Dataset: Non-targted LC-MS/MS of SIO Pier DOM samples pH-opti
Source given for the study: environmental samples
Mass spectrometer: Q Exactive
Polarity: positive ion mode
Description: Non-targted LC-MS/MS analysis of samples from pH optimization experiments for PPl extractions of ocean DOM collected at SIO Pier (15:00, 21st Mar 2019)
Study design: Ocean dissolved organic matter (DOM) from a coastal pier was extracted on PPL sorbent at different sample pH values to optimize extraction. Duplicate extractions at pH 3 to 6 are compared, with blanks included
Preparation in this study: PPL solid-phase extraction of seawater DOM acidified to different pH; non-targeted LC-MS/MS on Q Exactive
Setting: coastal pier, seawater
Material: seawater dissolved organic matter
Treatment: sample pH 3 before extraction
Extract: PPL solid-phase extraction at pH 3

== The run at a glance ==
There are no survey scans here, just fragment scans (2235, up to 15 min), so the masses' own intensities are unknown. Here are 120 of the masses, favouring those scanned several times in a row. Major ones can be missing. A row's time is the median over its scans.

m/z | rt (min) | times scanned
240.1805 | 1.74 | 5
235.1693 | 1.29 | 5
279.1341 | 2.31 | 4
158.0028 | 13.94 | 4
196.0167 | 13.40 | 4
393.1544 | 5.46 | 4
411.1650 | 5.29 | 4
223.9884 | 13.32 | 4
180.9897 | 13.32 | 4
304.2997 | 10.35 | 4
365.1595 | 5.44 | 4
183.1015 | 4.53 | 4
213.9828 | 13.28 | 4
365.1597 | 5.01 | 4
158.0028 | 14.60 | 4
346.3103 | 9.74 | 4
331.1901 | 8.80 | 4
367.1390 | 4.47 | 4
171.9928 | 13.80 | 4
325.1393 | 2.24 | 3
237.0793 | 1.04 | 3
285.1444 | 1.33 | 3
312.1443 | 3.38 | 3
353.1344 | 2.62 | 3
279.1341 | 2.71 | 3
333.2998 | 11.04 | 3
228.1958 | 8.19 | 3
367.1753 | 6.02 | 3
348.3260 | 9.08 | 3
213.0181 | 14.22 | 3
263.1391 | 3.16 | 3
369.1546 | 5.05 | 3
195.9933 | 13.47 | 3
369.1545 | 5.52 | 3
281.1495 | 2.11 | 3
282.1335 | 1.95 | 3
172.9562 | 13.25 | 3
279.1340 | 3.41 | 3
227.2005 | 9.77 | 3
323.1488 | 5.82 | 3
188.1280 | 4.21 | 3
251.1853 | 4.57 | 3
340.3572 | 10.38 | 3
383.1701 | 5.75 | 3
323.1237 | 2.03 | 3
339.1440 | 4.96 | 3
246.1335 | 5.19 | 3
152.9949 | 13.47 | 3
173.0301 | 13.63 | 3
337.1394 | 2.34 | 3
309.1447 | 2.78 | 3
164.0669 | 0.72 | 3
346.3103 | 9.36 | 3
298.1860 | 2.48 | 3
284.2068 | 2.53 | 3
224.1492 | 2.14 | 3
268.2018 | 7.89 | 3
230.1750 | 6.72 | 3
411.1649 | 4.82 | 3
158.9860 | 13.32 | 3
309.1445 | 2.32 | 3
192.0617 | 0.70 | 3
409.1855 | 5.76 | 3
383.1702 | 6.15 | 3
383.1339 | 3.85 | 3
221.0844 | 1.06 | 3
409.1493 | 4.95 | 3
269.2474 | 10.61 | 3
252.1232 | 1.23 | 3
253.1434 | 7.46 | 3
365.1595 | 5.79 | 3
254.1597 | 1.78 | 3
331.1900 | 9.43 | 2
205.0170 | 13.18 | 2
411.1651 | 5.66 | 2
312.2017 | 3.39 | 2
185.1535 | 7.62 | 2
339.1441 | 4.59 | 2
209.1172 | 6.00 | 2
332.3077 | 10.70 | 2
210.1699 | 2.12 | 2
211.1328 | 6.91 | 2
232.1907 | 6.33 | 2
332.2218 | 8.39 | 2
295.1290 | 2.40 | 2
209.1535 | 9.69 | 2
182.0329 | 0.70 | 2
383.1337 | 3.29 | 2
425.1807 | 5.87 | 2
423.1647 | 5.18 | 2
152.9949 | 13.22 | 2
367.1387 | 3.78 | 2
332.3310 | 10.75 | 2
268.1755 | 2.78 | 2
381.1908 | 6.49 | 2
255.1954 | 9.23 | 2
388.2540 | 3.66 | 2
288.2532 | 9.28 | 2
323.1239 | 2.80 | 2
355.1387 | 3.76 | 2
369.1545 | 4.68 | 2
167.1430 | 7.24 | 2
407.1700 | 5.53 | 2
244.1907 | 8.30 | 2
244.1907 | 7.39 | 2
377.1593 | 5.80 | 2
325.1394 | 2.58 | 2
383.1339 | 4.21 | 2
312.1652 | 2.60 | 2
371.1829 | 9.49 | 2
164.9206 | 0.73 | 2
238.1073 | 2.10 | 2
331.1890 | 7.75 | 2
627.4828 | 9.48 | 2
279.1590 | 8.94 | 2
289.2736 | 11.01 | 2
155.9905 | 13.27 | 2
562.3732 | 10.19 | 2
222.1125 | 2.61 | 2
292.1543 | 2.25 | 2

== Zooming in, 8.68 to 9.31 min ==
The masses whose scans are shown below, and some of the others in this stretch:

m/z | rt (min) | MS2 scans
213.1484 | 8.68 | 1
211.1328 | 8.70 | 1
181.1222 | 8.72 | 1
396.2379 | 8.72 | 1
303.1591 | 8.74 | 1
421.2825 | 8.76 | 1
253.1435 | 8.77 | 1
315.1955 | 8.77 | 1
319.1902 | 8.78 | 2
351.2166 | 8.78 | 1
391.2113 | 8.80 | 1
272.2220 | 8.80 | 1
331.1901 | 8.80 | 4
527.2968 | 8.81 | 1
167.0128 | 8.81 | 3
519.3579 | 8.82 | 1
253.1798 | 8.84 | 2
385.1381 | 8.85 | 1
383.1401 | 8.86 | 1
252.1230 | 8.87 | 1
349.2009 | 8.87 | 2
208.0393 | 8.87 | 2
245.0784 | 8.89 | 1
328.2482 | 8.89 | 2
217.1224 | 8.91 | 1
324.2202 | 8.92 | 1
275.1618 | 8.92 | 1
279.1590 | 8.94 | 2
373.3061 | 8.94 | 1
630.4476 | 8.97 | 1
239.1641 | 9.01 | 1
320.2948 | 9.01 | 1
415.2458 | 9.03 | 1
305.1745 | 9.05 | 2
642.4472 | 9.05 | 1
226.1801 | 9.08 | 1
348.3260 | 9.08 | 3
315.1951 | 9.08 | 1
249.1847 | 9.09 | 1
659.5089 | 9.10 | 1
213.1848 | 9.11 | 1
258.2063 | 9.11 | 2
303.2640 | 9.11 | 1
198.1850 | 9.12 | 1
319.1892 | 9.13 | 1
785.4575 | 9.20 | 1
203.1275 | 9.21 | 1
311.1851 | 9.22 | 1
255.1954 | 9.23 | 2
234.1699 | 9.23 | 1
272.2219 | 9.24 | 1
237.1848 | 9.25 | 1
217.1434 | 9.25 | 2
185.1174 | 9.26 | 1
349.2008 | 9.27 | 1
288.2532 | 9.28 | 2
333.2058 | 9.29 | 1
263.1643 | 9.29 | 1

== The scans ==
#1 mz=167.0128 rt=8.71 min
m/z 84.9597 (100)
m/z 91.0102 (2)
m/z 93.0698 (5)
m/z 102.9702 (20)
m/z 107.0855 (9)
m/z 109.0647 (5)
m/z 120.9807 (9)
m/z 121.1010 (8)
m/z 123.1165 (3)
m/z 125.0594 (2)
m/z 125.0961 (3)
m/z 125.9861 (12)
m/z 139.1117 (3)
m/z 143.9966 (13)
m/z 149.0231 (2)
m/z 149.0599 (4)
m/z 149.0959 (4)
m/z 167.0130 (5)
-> Likely inorganic or metal-containing ion.

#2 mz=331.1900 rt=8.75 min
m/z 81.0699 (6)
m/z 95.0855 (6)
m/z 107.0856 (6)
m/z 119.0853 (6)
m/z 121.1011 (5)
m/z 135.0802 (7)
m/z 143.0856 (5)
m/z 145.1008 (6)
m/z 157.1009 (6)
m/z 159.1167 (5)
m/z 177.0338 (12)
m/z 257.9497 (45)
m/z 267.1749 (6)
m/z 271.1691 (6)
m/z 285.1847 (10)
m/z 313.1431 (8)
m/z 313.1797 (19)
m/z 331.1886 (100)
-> Composition C20H27O4+; not identified further.
Fragment ions: 81.0699 C6H9+ | 95.0855 C7H11+ | 107.0856 C8H11+ | 119.0853 C9H11+ | 121.1011 C9H13+ | 135.0802 C9H11O+ | 143.0856 C11H11+ | 145.1008 C11H13+ | 157.1009 C12H13+ | 159.1167 C12H15+ | 267.1749 C19H23O+ loss of CH2O2 + H2O | 271.1691 C18H23O2+ loss of C2H4O2 | 285.1847 C19H25O2+ loss of CH2O2 | 313.1797 C20H25O3+ loss of H2O | 331.1886 C20H27O4+ precursor

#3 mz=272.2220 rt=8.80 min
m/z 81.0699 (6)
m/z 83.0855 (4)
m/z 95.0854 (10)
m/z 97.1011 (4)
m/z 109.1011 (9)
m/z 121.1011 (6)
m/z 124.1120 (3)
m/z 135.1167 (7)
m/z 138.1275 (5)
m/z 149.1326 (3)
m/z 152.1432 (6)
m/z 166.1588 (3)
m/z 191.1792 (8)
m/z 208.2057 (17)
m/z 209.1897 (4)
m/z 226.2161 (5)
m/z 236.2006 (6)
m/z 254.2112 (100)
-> C15H30NO3+; most likely C15H29NO3 as [M+H]+. No structure assigned.
Ranked candidates for C15H29NO3 [M+H]+: 0.16 15-amino-15-oxopentadecanoic acid, NC(=O)CCCCCCCCCCCCCC(=O)O (in silico) | 0.84 something else
Fragment ions: 81.0699 C6H9+ | 83.0855 C6H11+ | 95.0854 C7H11+ | 109.1011 C8H13+ | 121.1011 C9H13+ | 135.1167 C10H15+ | 138.1275 C9H16N+ | 152.1432 C10H18N+ | 191.1792 C14H23+ | 208.2057 C14H26N+ loss of CH2O2 + H2O | 209.1897 C14H25O+ loss of CH5NO2 | 226.2161 C14H28NO+ loss of CH2O2 | 236.2006 C15H26NO+ loss of 2 H2O | 254.2112 C15H28NO2+ loss of H2O

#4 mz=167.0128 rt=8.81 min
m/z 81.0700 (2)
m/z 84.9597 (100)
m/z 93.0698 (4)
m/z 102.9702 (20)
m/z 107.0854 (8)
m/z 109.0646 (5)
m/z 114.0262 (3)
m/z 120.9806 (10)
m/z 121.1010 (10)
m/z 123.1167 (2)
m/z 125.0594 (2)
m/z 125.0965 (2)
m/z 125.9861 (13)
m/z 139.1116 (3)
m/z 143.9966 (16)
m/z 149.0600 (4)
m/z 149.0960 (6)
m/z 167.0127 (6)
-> Likely inorganic or metal-containing ion.

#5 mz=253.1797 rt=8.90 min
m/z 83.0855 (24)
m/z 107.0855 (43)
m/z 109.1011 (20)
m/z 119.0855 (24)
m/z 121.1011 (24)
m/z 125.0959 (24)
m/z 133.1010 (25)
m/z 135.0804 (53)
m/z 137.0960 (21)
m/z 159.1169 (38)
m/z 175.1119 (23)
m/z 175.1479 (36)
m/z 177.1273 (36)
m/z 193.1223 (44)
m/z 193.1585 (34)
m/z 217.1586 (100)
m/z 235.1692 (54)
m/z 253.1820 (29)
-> C15H25O3+; most likely C15H24O3 as [M+H]+. No structure assigned.
Fragment ions: 83.0855 C6H11+ | 107.0855 C8H11+ | 109.1011 C8H13+ | 119.0855 C9H11+ | 121.1011 C9H13+ | 125.0959 C8H13O+ | 133.1010 C10H13+ | 135.0804 C9H11O+ | 137.0960 C9H13O+ | 159.1169 C12H15+ | 175.1119 C12H15O+ | 175.1479 C13H19+ loss of C2H6O3 | 177.1273 C12H17O+ loss of C3H8O2 | 193.1223 C12H17O2+ loss of C3H8O | 193.1585 C13H21O+ loss of C2H4O2 | 217.1586 C15H21O+ loss of 2 H2O | 235.1692 C15H23O2+ loss of H2O | 253.1820 C15H25O3+ precursor

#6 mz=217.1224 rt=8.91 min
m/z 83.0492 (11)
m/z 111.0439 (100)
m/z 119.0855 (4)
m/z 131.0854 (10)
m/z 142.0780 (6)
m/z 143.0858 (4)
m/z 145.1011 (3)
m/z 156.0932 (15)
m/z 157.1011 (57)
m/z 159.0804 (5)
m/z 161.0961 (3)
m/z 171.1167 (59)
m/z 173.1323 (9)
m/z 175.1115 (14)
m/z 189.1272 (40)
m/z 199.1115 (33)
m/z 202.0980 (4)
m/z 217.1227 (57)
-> Composition C14H17O2+; not identified further.
Fragment ions: 83.0492 C5H7O+ | 111.0439 C6H7O2+ | 119.0855 C9H11+ loss of C5H6O2 | 131.0854 C10H11+ loss of C4H6O2 | 143.0858 C11H11+ loss of C3H6O2 | 156.0932 C12H12+• | 157.1011 C12H13+ loss of C2H4O2 | 159.0804 C11H11O+ loss of C3H6O | 171.1167 C13H15+ loss of CH2O2 | 173.1323 C13H17+ loss of CO2 | 175.1115 C12H15O+ loss of C2H2O | 189.1272 C13H17O+ loss of CO | 199.1115 C14H15O+ loss of H2O | 217.1227 C14H17O2+ precursor

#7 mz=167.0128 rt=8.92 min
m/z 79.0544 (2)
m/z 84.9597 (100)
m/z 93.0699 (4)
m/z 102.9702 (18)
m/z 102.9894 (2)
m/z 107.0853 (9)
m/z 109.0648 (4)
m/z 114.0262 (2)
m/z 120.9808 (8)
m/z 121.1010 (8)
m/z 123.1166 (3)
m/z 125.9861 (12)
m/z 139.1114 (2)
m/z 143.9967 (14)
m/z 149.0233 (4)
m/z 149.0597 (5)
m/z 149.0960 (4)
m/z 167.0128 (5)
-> Likely inorganic or metal-containing ion.

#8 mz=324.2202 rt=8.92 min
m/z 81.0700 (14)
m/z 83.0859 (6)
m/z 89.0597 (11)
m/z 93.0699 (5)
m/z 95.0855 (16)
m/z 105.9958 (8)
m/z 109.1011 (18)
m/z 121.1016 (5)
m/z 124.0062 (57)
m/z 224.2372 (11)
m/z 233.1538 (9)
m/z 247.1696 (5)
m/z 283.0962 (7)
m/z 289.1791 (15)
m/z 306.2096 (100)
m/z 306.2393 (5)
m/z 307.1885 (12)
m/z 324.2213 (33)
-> C15H34NO4S+; most likely C15H33NO4S as [M+H]+. No structure assigned.
Ranked candidates for C15H33NO4S [M+H]+: 0.13 CCCCCCCCCCCCC(O)C(N)CS(=O)(=O)O (in silico) | 0.03 CC(C)CCCCCCCCCC(O)C(N)CS(=O)(=O)O (in silico) | 0.84 something else
Fragment ions: 81.0700 C6H9+ | 83.0859 C6H11+ | 93.0699 C7H9+ | 95.0855 C7H11+ | 105.9958 C2H4NO2S+ | 109.1011 C8H13+ | 121.1016 C9H13+ | 124.0062 C2H6NO3S+ | 224.2372 C15H30N+ | 306.2096 C15H32NO3S+ loss of H2O | 324.2213 C15H34NO4S+ precursor

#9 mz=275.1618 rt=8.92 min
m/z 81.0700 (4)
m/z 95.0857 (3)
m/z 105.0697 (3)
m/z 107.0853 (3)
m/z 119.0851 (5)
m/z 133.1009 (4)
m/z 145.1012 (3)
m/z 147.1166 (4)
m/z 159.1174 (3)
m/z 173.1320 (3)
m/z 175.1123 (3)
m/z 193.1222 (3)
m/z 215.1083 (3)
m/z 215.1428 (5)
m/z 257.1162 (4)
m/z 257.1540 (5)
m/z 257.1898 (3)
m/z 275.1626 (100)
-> Comes out with scan 5, and together they fit one molecule, C15H24O3, as [M+H]+ there and [M+Na]+ here. That would make the ion C15H24NaO3+.
Fragment ions: 81.0700 C6H9+ | 95.0857 C7H11+ | 105.0697 C8H9+ | 107.0853 C8H11+ | 119.0851 C9H11+ | 133.1009 C10H13+ | 145.1012 C11H13+ | 147.1166 C11H15+ | 159.1174 C12H15+ | 173.1320 C13H17+ | 175.1123 C12H15O+ | 193.1222 C12H17O2+ loss of C3H7NaO | 215.1428 C15H19O+ | 275.1626 C15H24NaO3+ precursor

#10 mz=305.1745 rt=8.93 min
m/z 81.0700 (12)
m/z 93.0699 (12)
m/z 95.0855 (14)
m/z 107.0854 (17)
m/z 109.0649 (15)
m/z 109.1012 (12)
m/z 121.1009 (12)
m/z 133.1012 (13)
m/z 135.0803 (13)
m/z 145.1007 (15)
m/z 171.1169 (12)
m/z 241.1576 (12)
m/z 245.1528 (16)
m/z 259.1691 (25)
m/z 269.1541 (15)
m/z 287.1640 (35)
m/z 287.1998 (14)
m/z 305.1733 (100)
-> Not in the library, but it fragments like parthenolide (C=C1C(=O)OC2C1CCC(C)=CCCC1(C)OC21) offset by +56.0262 = +C3H4O. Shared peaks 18, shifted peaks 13. That gives C18H24O4 ([M+H]+). The formula is firmer than the structure.
Fragment ions: 81.0700 C6H9+ | 93.0699 C7H9+ | 95.0855 C7H11+ | 107.0854 C8H11+ | 109.0649 C7H9O+ | 109.1012 C8H13+ | 121.1009 C9H13+ | 133.1012 C10H13+ | 135.0803 C9H11O+ | 145.1007 C11H13+ | 171.1169 C13H15+ | 241.1576 C17H21O+ loss of CH2O2 + H2O | 245.1528 C16H21O2+ loss of C2H4O2 | 259.1691 C17H23O2+ loss of CH2O2 | 269.1541 C18H21O2+ loss of 2 H2O | 287.1640 C18H23O3+ loss of H2O | 305.1733 C18H25O4+ precursor

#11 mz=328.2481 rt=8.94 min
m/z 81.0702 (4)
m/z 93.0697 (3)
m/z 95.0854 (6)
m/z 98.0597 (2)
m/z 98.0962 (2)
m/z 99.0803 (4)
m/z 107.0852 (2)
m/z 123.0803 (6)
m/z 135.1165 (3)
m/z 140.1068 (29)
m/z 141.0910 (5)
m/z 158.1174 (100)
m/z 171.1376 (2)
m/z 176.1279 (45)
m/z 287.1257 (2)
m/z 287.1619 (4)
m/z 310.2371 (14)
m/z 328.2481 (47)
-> Level 3: C18H33NO4 | [M+H]+ | CC(C)CC1NC(=O)CCCCCCCC(C)OC(=O)CC1O or isomer.
Fragment ions: 107.0852 C8H11+ | 123.0803 C8H11O+ | 135.1165 C10H15+ | 140.1068 C8H14NO+ | 158.1174 C8H16NO2+ | 176.1279 C8H18NO3+ | 310.2371 C18H32NO3+ loss of H2O | 328.2481 C18H34NO4+ precursor

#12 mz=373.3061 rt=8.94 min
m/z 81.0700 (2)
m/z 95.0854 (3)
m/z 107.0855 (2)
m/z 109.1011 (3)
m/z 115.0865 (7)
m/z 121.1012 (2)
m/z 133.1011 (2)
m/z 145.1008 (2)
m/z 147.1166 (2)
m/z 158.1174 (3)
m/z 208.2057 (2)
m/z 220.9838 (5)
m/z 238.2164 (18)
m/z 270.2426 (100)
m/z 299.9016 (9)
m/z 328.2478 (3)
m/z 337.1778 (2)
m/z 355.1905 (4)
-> Ion formula probably C20H41N2O4+.
Fragment ions: 115.0865 C5H11N2O+ | 238.2164 C15H28NO+ | 270.2426 C16H32NO2+

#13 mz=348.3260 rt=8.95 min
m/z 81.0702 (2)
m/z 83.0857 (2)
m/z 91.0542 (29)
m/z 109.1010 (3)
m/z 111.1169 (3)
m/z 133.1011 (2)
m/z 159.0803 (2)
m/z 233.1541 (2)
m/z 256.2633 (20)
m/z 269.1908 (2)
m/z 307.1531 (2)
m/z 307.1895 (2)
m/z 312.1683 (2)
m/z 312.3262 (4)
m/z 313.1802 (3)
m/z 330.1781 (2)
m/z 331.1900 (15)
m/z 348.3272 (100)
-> C23H42NO+; most likely C23H42NO as [M]+. No structure assigned. Likely class: Benzene and substituted derivatives.
Ranked candidates for C23H42NO [M]+: 0.11 CCCCCCCCCCCCC(O)C[N+](C)(C)Cc1ccccc1 (in silico) | 0.89 something else
Fragment ions: 81.0702 C6H9+ | 83.0857 C6H11+ | 91.0542 C7H7+ | 109.1010 C8H13+ | 111.1169 C8H15+ | 133.1011 C10H13+ | 256.2633 C16H34NO+ loss of C7H8 | 348.3272 C23H42NO+ precursor

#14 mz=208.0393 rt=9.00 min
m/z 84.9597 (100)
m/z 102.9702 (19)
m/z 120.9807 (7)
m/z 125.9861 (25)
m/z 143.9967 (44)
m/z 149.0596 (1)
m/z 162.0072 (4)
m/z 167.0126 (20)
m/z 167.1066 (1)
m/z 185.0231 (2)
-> Reads as calcium adduct ion (CaC7H10N3O2+).

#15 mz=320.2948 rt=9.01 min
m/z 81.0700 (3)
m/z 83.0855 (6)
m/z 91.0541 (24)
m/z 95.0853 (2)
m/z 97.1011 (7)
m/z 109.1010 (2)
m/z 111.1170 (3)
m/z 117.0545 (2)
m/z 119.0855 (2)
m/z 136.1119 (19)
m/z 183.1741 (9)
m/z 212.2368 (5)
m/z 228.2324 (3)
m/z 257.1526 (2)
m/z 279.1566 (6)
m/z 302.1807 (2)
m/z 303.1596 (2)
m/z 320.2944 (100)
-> C21H38NO+; most likely C21H38NO as [M]+. No structure assigned. Likely class: Benzene and substituted derivatives.
Fragment ions: 81.0700 C6H9+ | 83.0855 C6H11+ | 91.0541 C7H7+ | 95.0853 C7H11+ | 97.1011 C7H13+ | 109.1010 C8H13+ | 111.1170 C8H15+ | 119.0855 C9H11+ | 136.1119 C9H14N+ | 183.1741 C12H23O+ | 212.2368 C14H30N+ | 228.2324 C14H30NO+ loss of C7H8 | 320.2944 C21H38NO+ precursor

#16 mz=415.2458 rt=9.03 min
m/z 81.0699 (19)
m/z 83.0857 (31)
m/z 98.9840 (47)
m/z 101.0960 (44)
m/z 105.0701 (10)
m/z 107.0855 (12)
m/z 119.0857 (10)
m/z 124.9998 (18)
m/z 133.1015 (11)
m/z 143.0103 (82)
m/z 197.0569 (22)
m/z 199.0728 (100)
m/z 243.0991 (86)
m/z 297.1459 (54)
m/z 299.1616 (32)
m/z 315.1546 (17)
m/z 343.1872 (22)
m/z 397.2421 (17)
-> C18H39O8P, [M+H]+: O=P(OCCOCCCC)(OCCOCCCC)OCCOCCC(C)O or an isomer (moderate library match).
Fragment ions: 81.0699 C6H9+ | 83.0857 C6H11+ | 98.9840 H4O4P+ | 101.0960 C6H13O+ | 124.9998 C2H6O4P+ | 143.0103 C2H8O5P+ | 197.0569 C6H14O5P+ | 199.0728 C6H16O5P+ | 243.0991 C8H20O6P+ | 297.1459 C12H26O6P+ | 299.1616 C12H28O6P+ | 343.1872 C14H32O7P+ loss of C4H8O

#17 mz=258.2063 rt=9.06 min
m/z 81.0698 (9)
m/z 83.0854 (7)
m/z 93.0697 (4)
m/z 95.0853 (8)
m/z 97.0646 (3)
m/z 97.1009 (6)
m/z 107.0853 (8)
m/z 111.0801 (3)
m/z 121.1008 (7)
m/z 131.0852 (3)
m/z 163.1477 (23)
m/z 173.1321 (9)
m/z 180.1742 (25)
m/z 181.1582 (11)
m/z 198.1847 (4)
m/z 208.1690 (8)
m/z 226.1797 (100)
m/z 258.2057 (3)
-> Composition C14H28NO3+; not identified further. Likely class: Fatty Acyls.
Fragment ions: 81.0698 C6H9+ | 83.0854 C6H11+ | 95.0853 C7H11+ | 97.1009 C7H13+ | 107.0853 C8H11+ | 121.1008 C9H13+ | 163.1477 C12H19+ | 173.1321 C13H17+ | 180.1742 C12H22N+ loss of C2H6O3 | 181.1582 C12H21O+ loss of C2H7NO2 | 198.1847 C12H24NO+ loss of C2H4O2 | 208.1690 C13H22NO+ | 226.1797 C13H24NO2+ loss of CH4O | 258.2057 C14H28NO3+ precursor

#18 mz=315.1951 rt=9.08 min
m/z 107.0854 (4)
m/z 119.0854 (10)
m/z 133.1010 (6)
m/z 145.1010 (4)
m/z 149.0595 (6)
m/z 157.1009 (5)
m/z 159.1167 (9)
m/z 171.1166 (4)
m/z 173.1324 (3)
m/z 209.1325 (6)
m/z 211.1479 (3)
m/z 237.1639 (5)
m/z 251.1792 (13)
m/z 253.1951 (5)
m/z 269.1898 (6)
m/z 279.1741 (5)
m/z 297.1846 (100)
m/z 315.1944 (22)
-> Composition C20H27O3+; not identified further.
Fragment ions: 119.0854 C9H11+ | 133.1010 C10H13+ | 145.1010 C11H13+ | 149.0595 C9H9O2+ | 157.1009 C12H13+ | 159.1167 C12H15+ | 171.1166 C13H15+ | 209.1325 C16H17+ | 237.1639 C18H21+ loss of C2H6O3 | 251.1792 C19H23+ loss of CH2O2 + H2O | 253.1951 C19H25+ loss of CH2O3 | 269.1898 C19H25O+ loss of CH2O2 | 279.1741 C20H23O+ loss of 2 H2O | 297.1846 C20H25O2+ loss of H2O | 315.1944 C20H27O3+ precursor

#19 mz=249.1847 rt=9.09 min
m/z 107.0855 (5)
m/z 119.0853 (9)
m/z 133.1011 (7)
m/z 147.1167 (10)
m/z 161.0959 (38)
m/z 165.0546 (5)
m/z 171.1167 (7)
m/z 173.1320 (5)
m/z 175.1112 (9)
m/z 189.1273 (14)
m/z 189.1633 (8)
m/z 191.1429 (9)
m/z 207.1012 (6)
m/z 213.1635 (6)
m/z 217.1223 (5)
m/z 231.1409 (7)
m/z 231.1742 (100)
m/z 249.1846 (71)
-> C16H25O2+; most likely C16H24O2 as [M+H]+. No structure assigned.
Fragment ions: 107.0855 C8H11+ | 119.0853 C9H11+ | 133.1011 C10H13+ | 147.1167 C11H15+ | 161.0959 C11H13O+ loss of C5H12O | 171.1167 C13H15+ | 173.1320 C13H17+ loss of C3H8O2 | 175.1112 C12H15O+ loss of C4H10O | 189.1273 C13H17O+ loss of C3H8O | 189.1633 C14H21+ loss of C2H4O2 | 191.1429 C13H19O+ loss of C3H6O | 213.1635 C16H21+ loss of 2 H2O | 231.1742 C16H23O+ loss of H2O | 249.1846 C16H25O2+ precursor

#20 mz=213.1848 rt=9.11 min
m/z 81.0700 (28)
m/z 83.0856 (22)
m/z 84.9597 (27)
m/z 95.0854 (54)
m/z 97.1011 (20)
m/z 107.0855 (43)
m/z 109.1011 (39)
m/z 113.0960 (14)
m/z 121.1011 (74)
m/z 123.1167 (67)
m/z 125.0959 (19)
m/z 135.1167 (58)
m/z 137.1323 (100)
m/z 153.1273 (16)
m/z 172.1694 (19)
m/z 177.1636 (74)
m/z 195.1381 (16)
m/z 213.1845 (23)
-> C13H25O2+; most likely C13H24O2 as [M+H]+. No structure assigned.
Fragment ions: 81.0700 C6H9+ | 83.0856 C6H11+ | 95.0854 C7H11+ | 97.1011 C7H13+ | 107.0855 C8H11+ | 109.1011 C8H13+ | 113.0960 C7H13O+ | 123.1167 C9H15+ loss of C4H10O2 | 125.0959 C8H13O+ loss of C5H12O | 135.1167 C10H15+ | 137.1323 C10H17+ loss of C3H8O2 | 153.1273 C10H17O+ loss of C3H8O | 177.1636 C13H21+ loss of 2 H2O | 213.1845 C13H25O2+ precursor

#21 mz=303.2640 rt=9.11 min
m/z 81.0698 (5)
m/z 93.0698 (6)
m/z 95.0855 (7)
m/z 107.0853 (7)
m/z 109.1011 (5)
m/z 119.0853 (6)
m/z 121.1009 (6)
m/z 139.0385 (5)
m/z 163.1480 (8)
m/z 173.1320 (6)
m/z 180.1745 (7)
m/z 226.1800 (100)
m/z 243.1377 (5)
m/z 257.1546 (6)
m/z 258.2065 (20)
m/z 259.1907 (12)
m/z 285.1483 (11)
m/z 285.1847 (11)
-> Ion formula probably C16H35N2O3+.
Fragment ions: 81.0698 C6H9+ | 93.0698 C7H9+ | 95.0855 C7H11+ | 107.0853 C8H11+ | 109.1011 C8H13+ | 119.0853 C9H11+ | 121.1009 C9H13+ | 163.1480 C12H19+ | 226.1800 C13H24NO2+ | 258.2065 C14H28NO3+ loss of C2H7N

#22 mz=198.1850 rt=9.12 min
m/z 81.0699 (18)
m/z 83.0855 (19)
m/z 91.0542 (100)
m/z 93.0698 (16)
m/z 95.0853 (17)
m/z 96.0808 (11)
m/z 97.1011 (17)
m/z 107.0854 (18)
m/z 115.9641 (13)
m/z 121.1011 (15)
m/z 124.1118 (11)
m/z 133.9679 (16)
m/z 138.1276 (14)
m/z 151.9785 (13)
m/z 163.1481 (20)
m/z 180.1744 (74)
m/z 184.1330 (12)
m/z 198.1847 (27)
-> Composition C12H24NO+; not identified further.
Fragment ions: 81.0699 C6H9+ | 83.0855 C6H11+ | 91.0542 C7H7+ | 93.0698 C7H9+ | 95.0853 C7H11+ | 96.0808 C6H10N+ | 97.1011 C7H13+ | 107.0854 C8H11+ | 121.1011 C9H13+ | 124.1118 C8H14N+ loss of C4H10O | 138.1276 C9H16N+ loss of C3H8O | 163.1481 C12H19+ loss of H2O + NH3 | 180.1744 C12H22N+ loss of H2O | 198.1847 C12H24NO+ precursor

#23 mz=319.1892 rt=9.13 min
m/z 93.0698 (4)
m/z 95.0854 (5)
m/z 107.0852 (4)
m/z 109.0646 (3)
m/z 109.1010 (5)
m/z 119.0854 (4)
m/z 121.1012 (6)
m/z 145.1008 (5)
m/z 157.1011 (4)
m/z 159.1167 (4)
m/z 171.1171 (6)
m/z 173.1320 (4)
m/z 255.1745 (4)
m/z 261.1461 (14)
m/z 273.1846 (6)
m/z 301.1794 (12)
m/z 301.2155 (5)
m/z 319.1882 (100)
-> Composition C19H27O4+; not identified further.
Fragment ions: 93.0698 C7H9+ | 95.0854 C7H11+ | 107.0852 C8H11+ | 109.0646 C7H9O+ | 109.1010 C8H13+ | 119.0854 C9H11+ | 121.1012 C9H13+ | 145.1008 C11H13+ | 157.1011 C12H13+ | 159.1167 C12H15+ | 171.1171 C13H15+ | 173.1320 C13H17+ | 255.1745 C18H23O+ loss of CH2O2 + H2O | 273.1846 C18H25O2+ loss of CH2O2 | 301.1794 C19H25O3+ loss of H2O | 319.1882 C19H27O4+ precursor

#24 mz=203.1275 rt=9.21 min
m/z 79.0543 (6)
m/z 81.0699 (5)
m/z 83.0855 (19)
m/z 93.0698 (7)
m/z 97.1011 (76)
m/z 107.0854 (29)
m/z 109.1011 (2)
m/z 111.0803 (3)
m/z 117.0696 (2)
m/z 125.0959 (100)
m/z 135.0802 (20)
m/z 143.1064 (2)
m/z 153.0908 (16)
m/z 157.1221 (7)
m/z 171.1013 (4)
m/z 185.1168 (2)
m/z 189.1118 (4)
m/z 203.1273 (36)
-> Composition C10H19O4+; not identified further. Possibly formed in the source.
Fragment ions: 79.0543 C6H7+ | 81.0699 C6H9+ | 83.0855 C6H11+ | 93.0698 C7H9+ | 97.1011 C7H13+ | 107.0854 C8H11+ | 125.0959 C8H13O+ loss of C2H6O3 | 135.0802 C9H11O+ | 153.0908 C9H13O2+ | 157.1221 C9H17O2+ loss of CH2O2 | 171.1013 C9H15O3+ loss of CH4O | 189.1118 C9H17O4+ loss of CH2 | 203.1273 C10H19O4+ precursor

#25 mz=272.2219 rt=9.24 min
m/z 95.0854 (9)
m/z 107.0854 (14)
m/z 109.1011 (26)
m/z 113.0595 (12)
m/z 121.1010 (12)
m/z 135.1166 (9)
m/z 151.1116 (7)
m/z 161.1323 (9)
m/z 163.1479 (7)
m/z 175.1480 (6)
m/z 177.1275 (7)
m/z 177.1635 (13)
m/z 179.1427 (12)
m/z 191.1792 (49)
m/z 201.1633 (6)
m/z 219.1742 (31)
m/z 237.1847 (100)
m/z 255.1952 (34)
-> C15H30NO3+; most likely C15H26O3 as [M+NH4]+. No structure assigned.
Fragment ions: 95.0854 C7H11+ | 107.0854 C8H11+ | 109.1011 C8H13+ | 113.0595 C6H9O2+ | 121.1010 C9H13+ | 135.1166 C10H15+ | 161.1323 C12H17+ | 163.1479 C12H19+ | 175.1480 C13H19+ | 177.1275 C12H17O+ | 177.1635 C13H21+ | 179.1427 C12H19O+ | 191.1792 C14H23+ | 201.1633 C15H21+ | 219.1742 C15H23O+ loss of 2 H2O + NH3 | 237.1847 C15H25O2+ loss of H2O + NH3 | 255.1952 C15H27O3+ loss of NH3

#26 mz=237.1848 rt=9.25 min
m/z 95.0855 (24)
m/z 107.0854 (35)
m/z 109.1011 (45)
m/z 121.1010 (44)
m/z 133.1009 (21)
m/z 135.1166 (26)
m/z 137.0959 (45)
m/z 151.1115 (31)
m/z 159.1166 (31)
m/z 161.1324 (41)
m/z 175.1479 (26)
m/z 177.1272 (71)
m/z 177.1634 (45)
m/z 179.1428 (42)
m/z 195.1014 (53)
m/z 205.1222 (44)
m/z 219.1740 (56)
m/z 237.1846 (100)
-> Elutes with scan 25, and together they fit one molecule, C15H26O3, as [M+NH4]+ there and [M+H-H2O]+ here. So this ion is probably C15H25O2+.
Ranked candidates for C15H24O2 [M+H]+: 0.18 Isoacoron, CC1CCC2(CC1=O)C(C)CC(=O)C2C(C)C | 0.82 something else
Fragment ions: 95.0855 C7H11+ | 107.0854 C8H11+ | 109.1011 C8H13+ | 121.1010 C9H13+ | 133.1009 C10H13+ | 135.1166 C10H15+ | 137.0959 C9H13O+ | 151.1115 C10H15O+ loss of C5H10O | 159.1166 C12H15+ | 161.1324 C12H17+ loss of C3H8O2 | 175.1479 C13H19+ loss of C2H6O2 | 177.1272 C12H17O+ loss of C3H8O | 177.1634 C13H21+ loss of C2H4O2 | 179.1428 C12H19O+ loss of C3H6O | 219.1740 C15H23O+ loss of H2O | 237.1846 C15H25O2+ precursor

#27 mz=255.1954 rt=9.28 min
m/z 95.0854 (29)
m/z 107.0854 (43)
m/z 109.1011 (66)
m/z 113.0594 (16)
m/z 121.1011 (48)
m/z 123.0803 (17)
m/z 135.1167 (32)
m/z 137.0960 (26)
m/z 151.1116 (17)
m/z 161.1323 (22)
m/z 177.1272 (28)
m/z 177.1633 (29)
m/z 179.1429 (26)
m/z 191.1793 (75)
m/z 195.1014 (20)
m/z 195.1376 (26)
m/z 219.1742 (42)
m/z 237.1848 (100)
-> Comes out with scan 25, and together they fit one molecule, C15H26O3, as [M+NH4]+ there and [M+H]+ here. That would make the ion C15H27O3+.
Fragment ions: 95.0854 C7H11+ | 107.0854 C8H11+ | 109.1011 C8H13+ | 113.0594 C6H9O2+ | 121.1011 C9H13+ | 123.0803 C8H11O+ | 135.1167 C10H15+ | 137.0960 C9H13O+ | 151.1116 C10H15O+ | 161.1323 C12H17+ | 177.1272 C12H17O+ | 177.1633 C13H21+ loss of C2H6O3 | 179.1429 C12H19O+ loss of C3H8O2 | 191.1793 C14H23+ loss of CH2O2 + H2O | 195.1376 C12H19O2+ loss of C3H8O | 219.1742 C15H23O+ loss of 2 H2O | 237.1848 C15H25O2+ loss of H2O

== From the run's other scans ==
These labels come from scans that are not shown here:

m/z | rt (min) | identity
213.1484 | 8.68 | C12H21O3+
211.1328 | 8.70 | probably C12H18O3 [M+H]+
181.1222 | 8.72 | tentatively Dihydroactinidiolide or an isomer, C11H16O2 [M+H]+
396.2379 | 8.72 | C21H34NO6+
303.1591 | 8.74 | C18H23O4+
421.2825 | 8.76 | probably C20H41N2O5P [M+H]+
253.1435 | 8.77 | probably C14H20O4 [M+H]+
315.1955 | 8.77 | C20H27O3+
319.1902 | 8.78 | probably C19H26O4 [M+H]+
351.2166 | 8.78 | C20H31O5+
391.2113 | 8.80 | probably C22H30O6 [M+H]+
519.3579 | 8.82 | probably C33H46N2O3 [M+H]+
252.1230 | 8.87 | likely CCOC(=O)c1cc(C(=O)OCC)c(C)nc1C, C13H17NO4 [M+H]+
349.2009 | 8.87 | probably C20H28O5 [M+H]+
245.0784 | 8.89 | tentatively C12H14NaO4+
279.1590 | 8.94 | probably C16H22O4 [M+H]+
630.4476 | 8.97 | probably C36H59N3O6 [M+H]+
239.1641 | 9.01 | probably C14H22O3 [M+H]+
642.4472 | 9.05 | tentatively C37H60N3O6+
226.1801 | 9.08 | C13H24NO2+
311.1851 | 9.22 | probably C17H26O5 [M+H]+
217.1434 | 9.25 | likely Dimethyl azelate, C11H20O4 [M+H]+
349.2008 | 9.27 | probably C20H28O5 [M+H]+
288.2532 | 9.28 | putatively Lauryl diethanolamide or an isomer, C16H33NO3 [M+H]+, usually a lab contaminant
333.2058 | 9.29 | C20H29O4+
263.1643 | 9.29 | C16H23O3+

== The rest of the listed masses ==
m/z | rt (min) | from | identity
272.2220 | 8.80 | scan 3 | probably C15H29NO3 [M+H]+
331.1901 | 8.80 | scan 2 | C20H27O4+
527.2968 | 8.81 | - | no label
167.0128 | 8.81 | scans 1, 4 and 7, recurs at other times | probably an inorganic or metal-containing ion (perhaps background, or a peak's tail)
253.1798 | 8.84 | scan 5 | probably C15H24O3 [M+H]+
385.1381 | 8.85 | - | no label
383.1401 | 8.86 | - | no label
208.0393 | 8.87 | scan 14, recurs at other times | probably a calcium adduct ion (perhaps background, or a peak's tail)
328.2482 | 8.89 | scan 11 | tentatively CC(C)CC1NC(=O)CCCCCCCC(C)OC(=O)CC1O or an isomer, C18H33NO4 [M+H]+
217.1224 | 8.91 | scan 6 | C14H17O2+
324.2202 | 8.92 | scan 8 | probably C15H33NO4S [M+H]+
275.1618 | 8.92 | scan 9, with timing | probably [M+Na]+ of the molecule that gives 253.1798 (C15H24O3)
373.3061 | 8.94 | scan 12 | tentatively C20H41N2O4+
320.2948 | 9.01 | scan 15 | probably C21H38NO [M]+
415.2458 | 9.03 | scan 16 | tentatively CCCCOCCOP(=O)(OCCOCCCC)OCCOCCC(C)O or an isomer, C18H39O8P [M+H]+, usually a lab contaminant
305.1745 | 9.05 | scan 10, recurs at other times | probably C18H24O4 [M+H]+ (perhaps background, or a peak's tail)
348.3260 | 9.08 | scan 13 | probably C23H42NO [M]+
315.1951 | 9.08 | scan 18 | C20H27O3+
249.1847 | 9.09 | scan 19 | probably C16H24O2 [M+H]+
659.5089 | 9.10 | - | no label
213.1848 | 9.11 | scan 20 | probably C13H24O2 [M+H]+
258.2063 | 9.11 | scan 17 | C14H28NO3+
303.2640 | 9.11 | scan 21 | tentatively C16H35N2O3+
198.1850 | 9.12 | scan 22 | C12H24NO+
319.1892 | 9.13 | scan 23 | C19H27O4+
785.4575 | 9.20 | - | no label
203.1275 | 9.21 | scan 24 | C10H19O4+
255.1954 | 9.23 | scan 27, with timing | probably [M+H]+ of the molecule that gives 272.2219 (C15H26O3)
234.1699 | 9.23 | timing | probably [M+NH4]+ of the molecule that gives 217.1434 (likely Dimethyl azelate)
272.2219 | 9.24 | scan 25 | probably C15H26O3 [M+NH4]+
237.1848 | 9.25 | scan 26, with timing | probably [M+H-H2O]+ of the molecule that gives 272.2219 (C15H26O3)
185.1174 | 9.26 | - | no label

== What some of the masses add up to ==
- At 8.84 min, 2 masses probably come from one molecule, C15H24O3: 253.1798 [M+H]+ and 275.1618 [M+Na]+.
- At 9.24 min, 3 masses probably come from one molecule, C15H26O3: 272.2219 [M+NH4]+, 255.1954 [M+H]+ and 237.1848 [M+H-H2O]+.
- At 9.25 min, 2 masses probably come from one molecule, likely Dimethyl azelate (C11H20O4): 217.1434 [M+H]+ and 234.1699 [M+NH4]+.